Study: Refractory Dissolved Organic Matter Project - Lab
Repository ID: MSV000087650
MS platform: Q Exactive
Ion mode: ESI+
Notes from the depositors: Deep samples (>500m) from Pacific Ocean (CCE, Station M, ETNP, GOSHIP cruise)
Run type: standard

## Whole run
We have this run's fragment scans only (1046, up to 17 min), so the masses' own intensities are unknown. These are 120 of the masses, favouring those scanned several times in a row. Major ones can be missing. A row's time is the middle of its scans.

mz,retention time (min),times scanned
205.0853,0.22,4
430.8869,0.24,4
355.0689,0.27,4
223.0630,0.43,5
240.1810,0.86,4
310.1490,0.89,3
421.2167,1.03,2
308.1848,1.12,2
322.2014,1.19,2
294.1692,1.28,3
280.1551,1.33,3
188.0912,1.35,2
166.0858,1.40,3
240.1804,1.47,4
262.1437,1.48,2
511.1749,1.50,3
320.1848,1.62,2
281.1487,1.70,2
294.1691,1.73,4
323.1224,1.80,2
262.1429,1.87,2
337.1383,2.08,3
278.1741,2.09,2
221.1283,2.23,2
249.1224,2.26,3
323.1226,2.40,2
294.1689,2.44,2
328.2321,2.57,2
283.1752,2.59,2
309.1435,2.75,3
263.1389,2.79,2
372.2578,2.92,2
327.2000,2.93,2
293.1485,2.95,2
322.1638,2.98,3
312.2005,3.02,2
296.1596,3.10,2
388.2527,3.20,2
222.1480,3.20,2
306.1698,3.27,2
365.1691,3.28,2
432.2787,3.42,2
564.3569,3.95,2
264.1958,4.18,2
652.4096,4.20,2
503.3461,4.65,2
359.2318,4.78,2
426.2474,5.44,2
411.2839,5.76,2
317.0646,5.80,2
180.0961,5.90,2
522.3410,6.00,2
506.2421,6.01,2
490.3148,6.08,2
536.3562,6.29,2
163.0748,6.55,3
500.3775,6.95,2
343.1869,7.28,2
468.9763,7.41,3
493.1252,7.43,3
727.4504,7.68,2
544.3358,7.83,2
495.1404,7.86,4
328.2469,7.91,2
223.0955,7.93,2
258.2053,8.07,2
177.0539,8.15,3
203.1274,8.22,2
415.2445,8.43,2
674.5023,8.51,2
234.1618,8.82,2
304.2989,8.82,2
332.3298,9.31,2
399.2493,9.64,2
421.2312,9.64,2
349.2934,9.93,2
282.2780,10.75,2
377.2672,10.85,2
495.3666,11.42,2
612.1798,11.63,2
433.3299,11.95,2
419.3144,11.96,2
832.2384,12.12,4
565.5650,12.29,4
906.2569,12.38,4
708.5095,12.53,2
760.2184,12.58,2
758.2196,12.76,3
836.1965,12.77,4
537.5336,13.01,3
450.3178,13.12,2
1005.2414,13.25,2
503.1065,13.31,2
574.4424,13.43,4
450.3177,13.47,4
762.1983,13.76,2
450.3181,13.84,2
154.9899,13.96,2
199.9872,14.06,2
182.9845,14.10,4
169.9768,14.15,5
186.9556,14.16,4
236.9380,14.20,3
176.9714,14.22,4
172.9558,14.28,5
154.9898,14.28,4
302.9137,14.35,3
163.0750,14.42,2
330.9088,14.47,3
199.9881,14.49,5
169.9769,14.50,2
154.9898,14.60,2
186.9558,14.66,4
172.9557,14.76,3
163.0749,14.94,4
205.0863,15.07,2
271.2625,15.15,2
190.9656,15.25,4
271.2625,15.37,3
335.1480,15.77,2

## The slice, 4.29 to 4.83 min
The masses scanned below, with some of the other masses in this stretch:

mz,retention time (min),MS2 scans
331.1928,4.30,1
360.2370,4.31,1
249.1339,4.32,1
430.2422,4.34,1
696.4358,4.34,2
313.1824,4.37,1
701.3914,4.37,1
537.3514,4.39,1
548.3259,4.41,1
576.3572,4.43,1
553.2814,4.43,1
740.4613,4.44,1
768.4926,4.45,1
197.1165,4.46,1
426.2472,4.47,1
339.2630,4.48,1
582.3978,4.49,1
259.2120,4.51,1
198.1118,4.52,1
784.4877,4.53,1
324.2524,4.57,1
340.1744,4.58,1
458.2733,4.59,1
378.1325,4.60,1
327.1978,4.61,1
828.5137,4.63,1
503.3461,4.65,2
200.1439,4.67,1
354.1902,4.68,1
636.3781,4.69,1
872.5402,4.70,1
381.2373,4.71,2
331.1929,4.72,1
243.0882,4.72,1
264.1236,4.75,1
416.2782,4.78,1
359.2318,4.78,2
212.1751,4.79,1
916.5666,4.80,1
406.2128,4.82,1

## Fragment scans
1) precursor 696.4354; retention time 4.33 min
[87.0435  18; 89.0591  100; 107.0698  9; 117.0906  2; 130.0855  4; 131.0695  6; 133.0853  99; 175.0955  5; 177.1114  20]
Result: [M+NH4]+ of C30H62O16, probably HO-PEG15-OH, OCCOCCOCCOCCOCCOCCOCCOCCOCCOCCOCCOCCOCCOCCOCCO.
Assigned peaks:
  m/z 177.1114 C8H17O4+
  m/z 175.0955 C8H15O4+
  m/z 133.0853 C6H13O3+
  m/z 131.0695 C6H11O3+
  m/z 107.0698 C4H11O3+
  m/z 89.0591 C4H9O2+
  m/z 87.0435 C4H7O2+
Possible structures for C30H62O16 [M+NH4]+ (probability):
  HO-PEG15-OH, OCCOCCOCCOCCOCCOCCOCCOCCOCCOCCOCCOCCOCCOCCOCCO 89%
  not listed 11%

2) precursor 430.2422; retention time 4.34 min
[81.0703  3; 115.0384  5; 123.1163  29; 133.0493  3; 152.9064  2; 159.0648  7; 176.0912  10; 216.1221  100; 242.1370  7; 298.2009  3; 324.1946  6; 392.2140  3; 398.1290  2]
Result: [M+H]+ of C21H35NO8, probably COC(=O)CCC(=O)OCCN1C(C)(C)CC(OC(=O)CCC(=O)OC)CC1(C)C.
Assigned peaks:
  m/z 242.1370 C12H20NO4+ (C9H16O4 lost)
  m/z 216.1221 C10H18NO4+
  m/z 176.0912 C7H14NO4+
  m/z 159.0648 C7H11O4+
  m/z 123.1163 C9H15+
  m/z 115.0384 C5H7O3+
Possible structures for C21H35NO8 [M+H]+ (probability):
  COC(=O)CCC(=O)OCCN1C(C)(C)CC(OC(=O)CCC(=O)OC)CC1(C)C 75%
  not listed 25%

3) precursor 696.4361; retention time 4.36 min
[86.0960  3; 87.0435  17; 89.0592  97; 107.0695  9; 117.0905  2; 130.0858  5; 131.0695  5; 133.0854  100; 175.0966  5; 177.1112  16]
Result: [M+NH4]+ of C30H62O16, probably HO-PEG15-OH, OCCOCCOCCOCCOCCOCCOCCOCCOCCOCCOCCOCCOCCOCCOCCO.
Assigned peaks:
  m/z 177.1112 C8H17O4+
  m/z 133.0854 C6H13O3+
  m/z 131.0695 C6H11O3+
  m/z 107.0695 C4H11O3+
  m/z 89.0592 C4H9O2+
  m/z 87.0435 C4H7O2+
Possible structures for C30H62O16 [M+NH4]+ (probability):
  HO-PEG15-OH, OCCOCCOCCOCCOCCOCCOCCOCCOCCOCCOCCOCCOCCOCCOCCO 88%
  not listed 12%

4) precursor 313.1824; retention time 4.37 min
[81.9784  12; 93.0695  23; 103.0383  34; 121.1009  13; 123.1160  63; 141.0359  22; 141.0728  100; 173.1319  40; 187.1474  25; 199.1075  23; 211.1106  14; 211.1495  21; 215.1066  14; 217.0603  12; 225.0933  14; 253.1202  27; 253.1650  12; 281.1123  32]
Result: Ranked ion formulas (unconfirmed): C17H29O3S+ 0.52. Under C17H29O3S+: peaks explained: 225.0933 C12H17O2S+, 211.1495 C13H23S+, 187.1474 C14H19+, 173.1319 C13H17+, 141.0728 C8H13S+, 141.0359 C7H9OS+, 123.1160 C9H15+, 121.1009 C9H13+, 103.0383 C4H7O3+, 93.0695 C7H9+. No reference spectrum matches.

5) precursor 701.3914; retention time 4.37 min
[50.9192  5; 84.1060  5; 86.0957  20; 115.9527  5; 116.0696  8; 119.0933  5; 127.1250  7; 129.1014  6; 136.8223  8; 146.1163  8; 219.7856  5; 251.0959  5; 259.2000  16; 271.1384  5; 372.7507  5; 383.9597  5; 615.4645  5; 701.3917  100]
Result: Appears at about the same time as scan 1, and the two masses fit one molecule, C30H62O16, as [M+NH4]+ there and [M+Na]+ here. Going by this scan only: Fragments with one fitting formula: 129.1014 C6H13N2O+, 116.0696 C5H10NO2+, 86.0957 C5H12N+. No confident formula. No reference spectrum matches.

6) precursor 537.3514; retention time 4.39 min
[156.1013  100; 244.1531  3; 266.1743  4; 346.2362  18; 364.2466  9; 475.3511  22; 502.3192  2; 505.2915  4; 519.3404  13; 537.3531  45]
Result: Best ion formula, uncertain: C29H49N2O7+.
Assigned peaks:
  m/z 537.3531 precursor
  m/z 519.3404 C29H47N2O6+ (H2O lost)
  m/z 475.3511 C28H47N2O4+ (CH2O3 lost)
  m/z 364.2466 C21H34NO4+ (C8H15NO3 lost)
  m/z 346.2362 C21H32NO3+ (C8H17NO4 lost)
  m/z 266.1743 C15H24NO3+
  m/z 156.1013 C8H14NO2+

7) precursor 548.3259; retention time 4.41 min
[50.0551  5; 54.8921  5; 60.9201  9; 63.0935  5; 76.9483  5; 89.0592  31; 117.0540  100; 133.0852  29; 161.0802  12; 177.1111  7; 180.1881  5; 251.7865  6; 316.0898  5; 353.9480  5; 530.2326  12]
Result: [M+NH4]+ of C23H46O13, probably COC(=O)COCCOCCOCCOCCOCCOCCOCCOCCOCCOCCO. Likely class: Carboxylic acids and derivatives.
Assigned peaks:
  m/z 177.1111 C8H17O4+
  m/z 161.0802 C7H13O4+
  m/z 133.0852 C6H13O3+
  m/z 117.0540 C5H9O3+
  m/z 89.0592 C4H9O2+
Possible structures for C23H46O13 [M+NH4]+ (probability):
  COC(=O)COCCOCCOCCOCCOCCOCCOCCOCCOCCOCCO 71%
  O=C(O)CCOCCOCCOCCOCCOCCOCCOCCOCCOCCOCCO 4%
  not listed 25%

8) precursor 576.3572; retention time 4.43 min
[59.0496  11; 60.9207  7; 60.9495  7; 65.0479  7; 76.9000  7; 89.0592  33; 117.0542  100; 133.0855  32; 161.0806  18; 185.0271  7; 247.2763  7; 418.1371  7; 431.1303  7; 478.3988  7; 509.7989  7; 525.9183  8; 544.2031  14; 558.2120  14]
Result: Fragments with one fitting formula: 133.0855 C6H13O3+, 117.0542 C5H9O3+, 89.0592 C4H9O2+. No confident formula. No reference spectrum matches.

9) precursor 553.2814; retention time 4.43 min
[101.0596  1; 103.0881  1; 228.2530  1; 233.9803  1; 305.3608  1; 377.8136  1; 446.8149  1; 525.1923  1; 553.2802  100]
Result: Elutes with scan 7, and the two masses fit one molecule, C23H46O13, as [M+NH4]+ there and [M+Na]+ here. The ion is then C23H46NaO13+.

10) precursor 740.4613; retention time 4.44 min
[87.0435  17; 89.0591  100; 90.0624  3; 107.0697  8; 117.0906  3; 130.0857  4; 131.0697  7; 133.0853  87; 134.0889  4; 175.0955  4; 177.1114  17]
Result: [M+NH4]+ of C32H66O17, probably HO-PEG16-OH, OCCOCCOCCOCCOCCOCCOCCOCCOCCOCCOCCOCCOCCOCCOCCOCCO.
Assigned peaks:
  m/z 177.1114 C8H17O4+
  m/z 133.0853 C6H13O3+
  m/z 131.0697 C6H11O3+
  m/z 107.0697 C4H11O3+
  m/z 89.0591 C4H9O2+
  m/z 87.0435 C4H7O2+
Possible structures for C32H66O17 [M+NH4]+ (probability):
  HO-PEG16-OH, OCCOCCOCCOCCOCCOCCOCCOCCOCCOCCOCCOCCOCCOCCOCCOCCO 84%
  not listed 16%

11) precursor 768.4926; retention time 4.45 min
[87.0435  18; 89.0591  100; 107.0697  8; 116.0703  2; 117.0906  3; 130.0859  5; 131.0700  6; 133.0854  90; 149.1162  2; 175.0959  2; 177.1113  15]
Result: C34H74NO17+; most likely C34H70O17 as [M+NH4]+. No structure assigned.
Assigned peaks:
  m/z 177.1113 C8H17O4+
  m/z 133.0854 C6H13O3+
  m/z 131.0700 C6H11O3+
  m/z 107.0697 C4H11O3+
  m/z 89.0591 C4H9O2+
  m/z 87.0435 C4H7O2+
Possible structures for C34H70O17 [M+NH4]+ (probability):
  CCC(CO)(COCCOCCOCCOCCOCCOCCOCCO)COCCOCCOCCOCCOCCOCCOCCO (in silico) 7%
  CCC(COCCOCCOCCOCCO)(COCCOCCOCCOCCOCCO)COCCOCCOCCOCCOCCO (in silico) 4%
  not listed 89%

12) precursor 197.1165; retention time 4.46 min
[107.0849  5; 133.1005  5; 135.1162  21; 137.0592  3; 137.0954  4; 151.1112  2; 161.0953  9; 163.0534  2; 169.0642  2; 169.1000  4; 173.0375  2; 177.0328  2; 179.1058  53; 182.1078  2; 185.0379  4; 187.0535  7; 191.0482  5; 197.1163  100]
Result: Tentative: Loliolide (C11H16O3, [M+H]+), CC1(C)CC(O)CC2(C)OC(=O)C=C12, or a close isomer.
Assigned peaks:
  m/z 197.1163 precursor
  m/z 179.1058 C11H15O2+ (H2O lost)
  m/z 161.0953 C11H13O+ (2 H2O lost)
  m/z 151.1112 C10H15O+ (CH2O2 lost)
  m/z 137.0954 C9H13O+ (C2H4O2 lost)
  m/z 137.0592 C8H9O2+ (C3H8O lost)
  m/z 135.1162 C10H15+ (CH2O3 lost)
  m/z 133.1005 C10H13+ (CH2O2 + H2O lost)
  m/z 107.0849 C8H11+ (C3H6O3 lost)

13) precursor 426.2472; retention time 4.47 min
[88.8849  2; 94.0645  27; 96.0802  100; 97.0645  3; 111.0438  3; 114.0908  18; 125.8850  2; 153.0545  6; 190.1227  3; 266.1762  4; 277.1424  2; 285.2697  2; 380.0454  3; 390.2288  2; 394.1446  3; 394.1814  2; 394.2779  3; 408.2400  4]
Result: Fragments with one fitting formula: 114.0908 C6H12NO+, 96.0802 C6H10N+, 94.0645 C6H8N+. No confident formula. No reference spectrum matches.

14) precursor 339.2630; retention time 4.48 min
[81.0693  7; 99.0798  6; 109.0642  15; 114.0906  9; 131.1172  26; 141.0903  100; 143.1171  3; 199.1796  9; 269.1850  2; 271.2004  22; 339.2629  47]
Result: C19H35N2O3+; most likely C19H34N2O3 as [M+H]+. No structure assigned.
Assigned peaks:
  m/z 339.2629 precursor
  m/z 271.2004 C14H27N2O3+ (C5H8 lost)
  m/z 199.1796 C11H23N2O+ (C8H12O2 lost)
  m/z 141.0903 C8H13O2+ (C11H22N2O lost)
  m/z 131.1172 C6H15N2O+
  m/z 114.0906 C6H12NO+
  m/z 109.0642 C7H9O+
  m/z 99.0798 C6H11O+
  m/z 81.0693 C6H9+

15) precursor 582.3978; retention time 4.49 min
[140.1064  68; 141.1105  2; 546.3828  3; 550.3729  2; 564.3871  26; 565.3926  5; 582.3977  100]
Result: Best ion formula, uncertain: C32H56NO8+.
Assigned peaks:
  m/z 582.3977 precursor
  m/z 564.3871 C32H54NO7+ (H2O lost)
  m/z 140.1064 C8H14NO+
Possible structures for C32H55NO8 [M+H]+ (probability):
  CCCC1OC(=O)C(C)CCCCC(=O)CCCC(CC)C=CC=C(COC)CCC(O)C(O)CC(O)CN=C1O 27%
  CCCC1OC(=O)C(C)C(O)C(C)C(OC2OC(C)CC(N(C)C)C2OC(C)=O)C(C)CC(C)C(=O)C(C)=CC1C 4%
  not listed 69%

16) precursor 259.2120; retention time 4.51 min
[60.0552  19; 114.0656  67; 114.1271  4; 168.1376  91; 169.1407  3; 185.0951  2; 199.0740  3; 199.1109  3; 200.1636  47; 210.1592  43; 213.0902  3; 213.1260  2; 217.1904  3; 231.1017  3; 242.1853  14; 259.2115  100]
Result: C12H27N4O2+; most likely C12H26N4O2 as [M+H]+. No structure assigned. Likely class: Carboxylic acids and derivatives.
Assigned peaks:
  m/z 259.2115 precursor
  m/z 242.1853 C12H24N3O2+ (NH3 lost)
  m/z 210.1592 C11H20N3O+
  m/z 200.1636 C11H22NO2+ (CH5N3 lost)
  m/z 168.1376 C10H18NO+ (C2H9N3O lost)
  m/z 114.1271 C7H16N+ (C5H11N3O2 lost)
  m/z 114.0656 C4H8N3O+ (C8H19NO lost)

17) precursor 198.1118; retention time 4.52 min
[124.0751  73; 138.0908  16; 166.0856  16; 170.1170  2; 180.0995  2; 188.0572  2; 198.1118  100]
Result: C10H16NO3+; most likely C10H15NO3 as [M+H]+. No structure assigned.
Assigned peaks:
  m/z 198.1118 precursor
  m/z 166.0856 C9H12NO2+ (CH4O lost)
  m/z 138.0908 C8H12NO+ (C2H4O2 lost)
  m/z 124.0751 C7H10NO+ (C3H6O2 lost)

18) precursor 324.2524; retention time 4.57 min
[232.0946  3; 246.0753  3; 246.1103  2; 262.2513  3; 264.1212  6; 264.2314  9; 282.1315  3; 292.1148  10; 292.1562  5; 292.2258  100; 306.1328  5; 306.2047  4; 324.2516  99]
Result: Neutral losses: CH4O to 292.2258. Ranked ion formulas (unconfirmed): C19H34NO3+ 0.79. The first would be C19H33NO3 as [M+H]+. Under C19H34NO3+: fragments: 292.2258 C18H30NO2+, 264.2314 C17H30NO+. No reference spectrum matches.

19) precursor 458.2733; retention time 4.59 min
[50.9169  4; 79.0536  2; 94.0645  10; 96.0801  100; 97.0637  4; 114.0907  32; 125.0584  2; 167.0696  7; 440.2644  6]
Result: Level 4: C23H39NO8 | [M+H]+.
Assigned peaks:
  m/z 167.0696 C9H11O3+
  m/z 114.0907 C6H12NO+
  m/z 96.0801 C6H10N+
  m/z 94.0645 C6H8N+

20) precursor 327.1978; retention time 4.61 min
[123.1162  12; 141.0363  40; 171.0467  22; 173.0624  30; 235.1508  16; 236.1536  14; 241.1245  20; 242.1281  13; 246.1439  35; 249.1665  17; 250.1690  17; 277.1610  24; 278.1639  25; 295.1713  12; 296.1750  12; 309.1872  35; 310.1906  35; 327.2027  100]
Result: Neutral losses: H2O to 309.1872, CH4O to 295.1713. Fragments with one fitting formula: 123.1162 C9H15+. No confident formula. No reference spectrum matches.

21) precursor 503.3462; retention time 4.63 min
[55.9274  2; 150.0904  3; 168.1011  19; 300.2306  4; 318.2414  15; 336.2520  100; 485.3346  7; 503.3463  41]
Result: Best ion formula, uncertain: C29H47N2O5+.
Assigned peaks:
  m/z 503.3463 precursor
  m/z 485.3346 C29H45N2O4+ (H2O lost)
  m/z 336.2520 C20H34NO3+ (C9H13NO2 lost)
  m/z 318.2414 C20H32NO2+ (C9H15NO3 lost)
  m/z 300.2306 C20H30NO+
  m/z 168.1011 C9H14NO2+

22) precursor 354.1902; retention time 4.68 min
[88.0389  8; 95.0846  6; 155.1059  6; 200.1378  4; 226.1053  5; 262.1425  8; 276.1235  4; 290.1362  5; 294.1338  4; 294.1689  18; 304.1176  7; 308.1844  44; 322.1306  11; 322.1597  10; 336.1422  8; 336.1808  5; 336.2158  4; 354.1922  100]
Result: Neutral losses: CH2O2 to 308.1844, C2H4O2 to 294.1689. Ranked ion formulas (unconfirmed): C18H28NO6+ 0.96. The first would be C18H27NO6 as [M+H]+. Under C18H28NO6+: peaks explained: 308.1844 C17H26NO4+, 294.1689 C16H24NO4+, 290.1362 C16H20NO4+, 262.1425 C15H20NO3+, 226.1053 C11H16NO4+, 155.1059 C9H15O2+, 95.0846 C7H11+, 88.0389 C3H6NO2+. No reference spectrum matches.

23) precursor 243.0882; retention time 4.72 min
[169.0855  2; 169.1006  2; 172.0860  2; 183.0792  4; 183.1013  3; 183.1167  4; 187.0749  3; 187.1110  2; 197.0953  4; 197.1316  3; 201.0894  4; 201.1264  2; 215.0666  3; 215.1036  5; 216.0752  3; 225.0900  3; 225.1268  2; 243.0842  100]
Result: Fragments with one fitting formula: 172.0860 C10H10N3+, 169.1006 C13H13+. No confident formula. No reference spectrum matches.

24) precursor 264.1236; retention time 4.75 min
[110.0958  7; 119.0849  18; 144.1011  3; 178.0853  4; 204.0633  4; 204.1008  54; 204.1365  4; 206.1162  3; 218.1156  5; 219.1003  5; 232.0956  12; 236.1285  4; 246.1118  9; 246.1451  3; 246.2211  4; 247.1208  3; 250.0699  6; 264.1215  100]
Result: Neutral losses: H2O to 246.1118. Fragments with one fitting formula: 144.1011 C7H14NO2+, 119.0849 C9H11+, 110.0958 C7H12N+. No confident formula. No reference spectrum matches.

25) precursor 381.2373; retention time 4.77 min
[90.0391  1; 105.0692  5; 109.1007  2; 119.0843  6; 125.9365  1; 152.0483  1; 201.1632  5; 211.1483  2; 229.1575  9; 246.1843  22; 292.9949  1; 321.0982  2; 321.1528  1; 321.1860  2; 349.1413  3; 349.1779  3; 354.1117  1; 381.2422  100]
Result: Fragments with one fitting formula: 119.0843 C9H11+, 109.1007 C8H13+, 105.0692 C8H9+. Ranked ion formulas (unconfirmed): C20H33N2O5+ 0.48. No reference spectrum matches.

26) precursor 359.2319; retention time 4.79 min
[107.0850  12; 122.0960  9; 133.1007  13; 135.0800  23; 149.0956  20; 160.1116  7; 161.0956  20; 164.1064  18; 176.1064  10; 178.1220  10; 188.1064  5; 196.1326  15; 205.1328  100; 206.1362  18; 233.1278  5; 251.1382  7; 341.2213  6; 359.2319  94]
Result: Composition C21H31N2O3+; not identified further.
Assigned peaks:
  m/z 359.2319 precursor
  m/z 341.2213 C21H29N2O2+ (H2O lost)
  m/z 251.1382 C13H19N2O3+ (C8H12 lost)
  m/z 233.1278 C13H17N2O2+ (C8H14O lost)
  m/z 205.1328 C12H17N2O+ (C9H14O2 lost)
  m/z 196.1326 C11H18NO2+ (C10H13NO lost)
  m/z 188.1064 C12H14NO+ (C9H17NO2 lost)
  m/z 178.1220 C11H16NO+ (C10H15NO2 lost)
  m/z 176.1064 C11H14NO+ (C10H17NO2 lost)
  m/z 164.1064 C10H14NO+ (C11H17NO2 lost)
  m/z 161.0956 C11H13O+ (C10H18N2O2 lost)
  m/z 160.1116 C11H14N+ (C10H17NO3 lost)
  m/z 149.0956 C10H13O+
  m/z 135.0800 C9H11O+
  m/z 133.1007 C10H13+
  m/z 122.0960 C8H12N+
  m/z 107.0850 C8H11+

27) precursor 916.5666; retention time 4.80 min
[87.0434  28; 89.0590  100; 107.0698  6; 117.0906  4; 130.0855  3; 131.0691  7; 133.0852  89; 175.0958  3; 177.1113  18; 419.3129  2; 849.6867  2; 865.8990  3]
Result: [M+NH4]+ of C40H82O21, probably OCCOCCOCCOCCOCCOCCOCCOCCOCCOCCOCCOCCOCCOCCOCCOCCOCCOCCOCCOCCO.
Assigned peaks:
  m/z 177.1113 C8H17O4+
  m/z 133.0852 C6H13O3+
  m/z 131.0691 C6H11O3+
  m/z 107.0698 C4H11O3+
  m/z 89.0590 C4H9O2+
  m/z 87.0434 C4H7O2+
Possible structures for C40H82O21 [M+NH4]+ (probability):
  OCCOCCOCCOCCOCCOCCOCCOCCOCCOCCOCCOCCOCCOCCOCCOCCOCCOCCOCCOCCO 76%
  not listed 24%

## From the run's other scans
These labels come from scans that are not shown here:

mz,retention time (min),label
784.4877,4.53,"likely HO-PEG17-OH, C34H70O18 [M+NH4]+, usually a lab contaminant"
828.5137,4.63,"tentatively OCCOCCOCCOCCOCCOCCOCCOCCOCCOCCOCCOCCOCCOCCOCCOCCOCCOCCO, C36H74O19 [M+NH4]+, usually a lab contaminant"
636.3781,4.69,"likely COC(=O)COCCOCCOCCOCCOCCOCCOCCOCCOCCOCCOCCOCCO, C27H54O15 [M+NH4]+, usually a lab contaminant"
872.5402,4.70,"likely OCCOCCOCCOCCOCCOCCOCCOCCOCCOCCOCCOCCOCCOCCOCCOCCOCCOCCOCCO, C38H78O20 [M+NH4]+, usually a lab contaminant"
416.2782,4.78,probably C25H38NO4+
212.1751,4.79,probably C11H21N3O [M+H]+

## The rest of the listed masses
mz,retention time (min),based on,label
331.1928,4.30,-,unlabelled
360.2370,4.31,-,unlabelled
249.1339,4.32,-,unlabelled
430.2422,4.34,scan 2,"likely COC(=O)CCC(=O)OCCN1C(C)(C)CC(OC(=O)CCC(=O)OC)CC1(C)C, C21H35NO8 [M+H]+, usually a lab contaminant"
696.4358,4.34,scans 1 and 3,"likely HO-PEG15-OH, C30H62O16 [M+NH4]+, usually a lab contaminant"
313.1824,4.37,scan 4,unlabelled
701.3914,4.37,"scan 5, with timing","probably [M+Na]+ of the molecule that gives 696.4358 (likely HO-PEG15-OH), usually a lab contaminant"
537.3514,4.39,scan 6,tentatively C29H49N2O7+
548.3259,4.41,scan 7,"likely COC(=O)COCCOCCOCCOCCOCCOCCOCCOCCOCCOCCO, C23H46O13 [M+NH4]+, usually a lab contaminant"
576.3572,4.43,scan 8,unlabelled
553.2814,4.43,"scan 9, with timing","probably [M+Na]+ of the molecule that gives 548.3259 (likely COC(=O)COCCOCCOCCOCCOCCOCCOCCOCCOCCOCCO), usually a lab contaminant"
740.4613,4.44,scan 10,"likely HO-PEG16-OH, C32H66O17 [M+NH4]+, usually a lab contaminant"
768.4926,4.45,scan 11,probably C34H70O17 [M+NH4]+
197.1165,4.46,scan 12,"tentatively Loliolide or an isomer, C11H16O3 [M+H]+"
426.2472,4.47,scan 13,unlabelled
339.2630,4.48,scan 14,probably C19H34N2O3 [M+H]+
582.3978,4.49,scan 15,tentatively C32H56NO8+
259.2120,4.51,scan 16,probably C12H26N4O2 [M+H]+
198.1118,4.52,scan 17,probably C10H15NO3 [M+H]+
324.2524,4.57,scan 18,unlabelled
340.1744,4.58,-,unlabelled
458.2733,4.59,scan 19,probably C23H39NO8 [M+H]+
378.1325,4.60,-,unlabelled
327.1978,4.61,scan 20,unlabelled
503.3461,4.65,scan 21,tentatively C29H47N2O5+
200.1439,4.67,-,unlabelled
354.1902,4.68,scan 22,unlabelled
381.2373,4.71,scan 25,unlabelled
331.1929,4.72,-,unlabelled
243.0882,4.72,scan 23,unlabelled
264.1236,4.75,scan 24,unlabelled
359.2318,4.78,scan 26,C21H31N2O3+
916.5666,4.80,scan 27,"likely OCCOCCOCCOCCOCCOCCOCCOCCOCCOCCOCCOCCOCCOCCOCCOCCOCCOCCOCCOCCO, C40H82O21 [M+NH4]+, usually a lab contaminant"
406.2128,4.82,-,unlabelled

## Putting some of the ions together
- At 4.34 min, 2 masses probably come from one molecule, likely HO-PEG15-OH (C30H62O16), usually a lab contaminant: 696.4358 [M+NH4]+ and 701.3914 [M+Na]+.
- At 4.41 min, 2 masses probably come from one molecule, likely COC(=O)COCCOCCOCCOCCOCCOCCOCCOCCOCCOCCO (C23H46O13), usually a lab contaminant: 548.3259 [M+NH4]+ and 553.2814 [M+Na]+.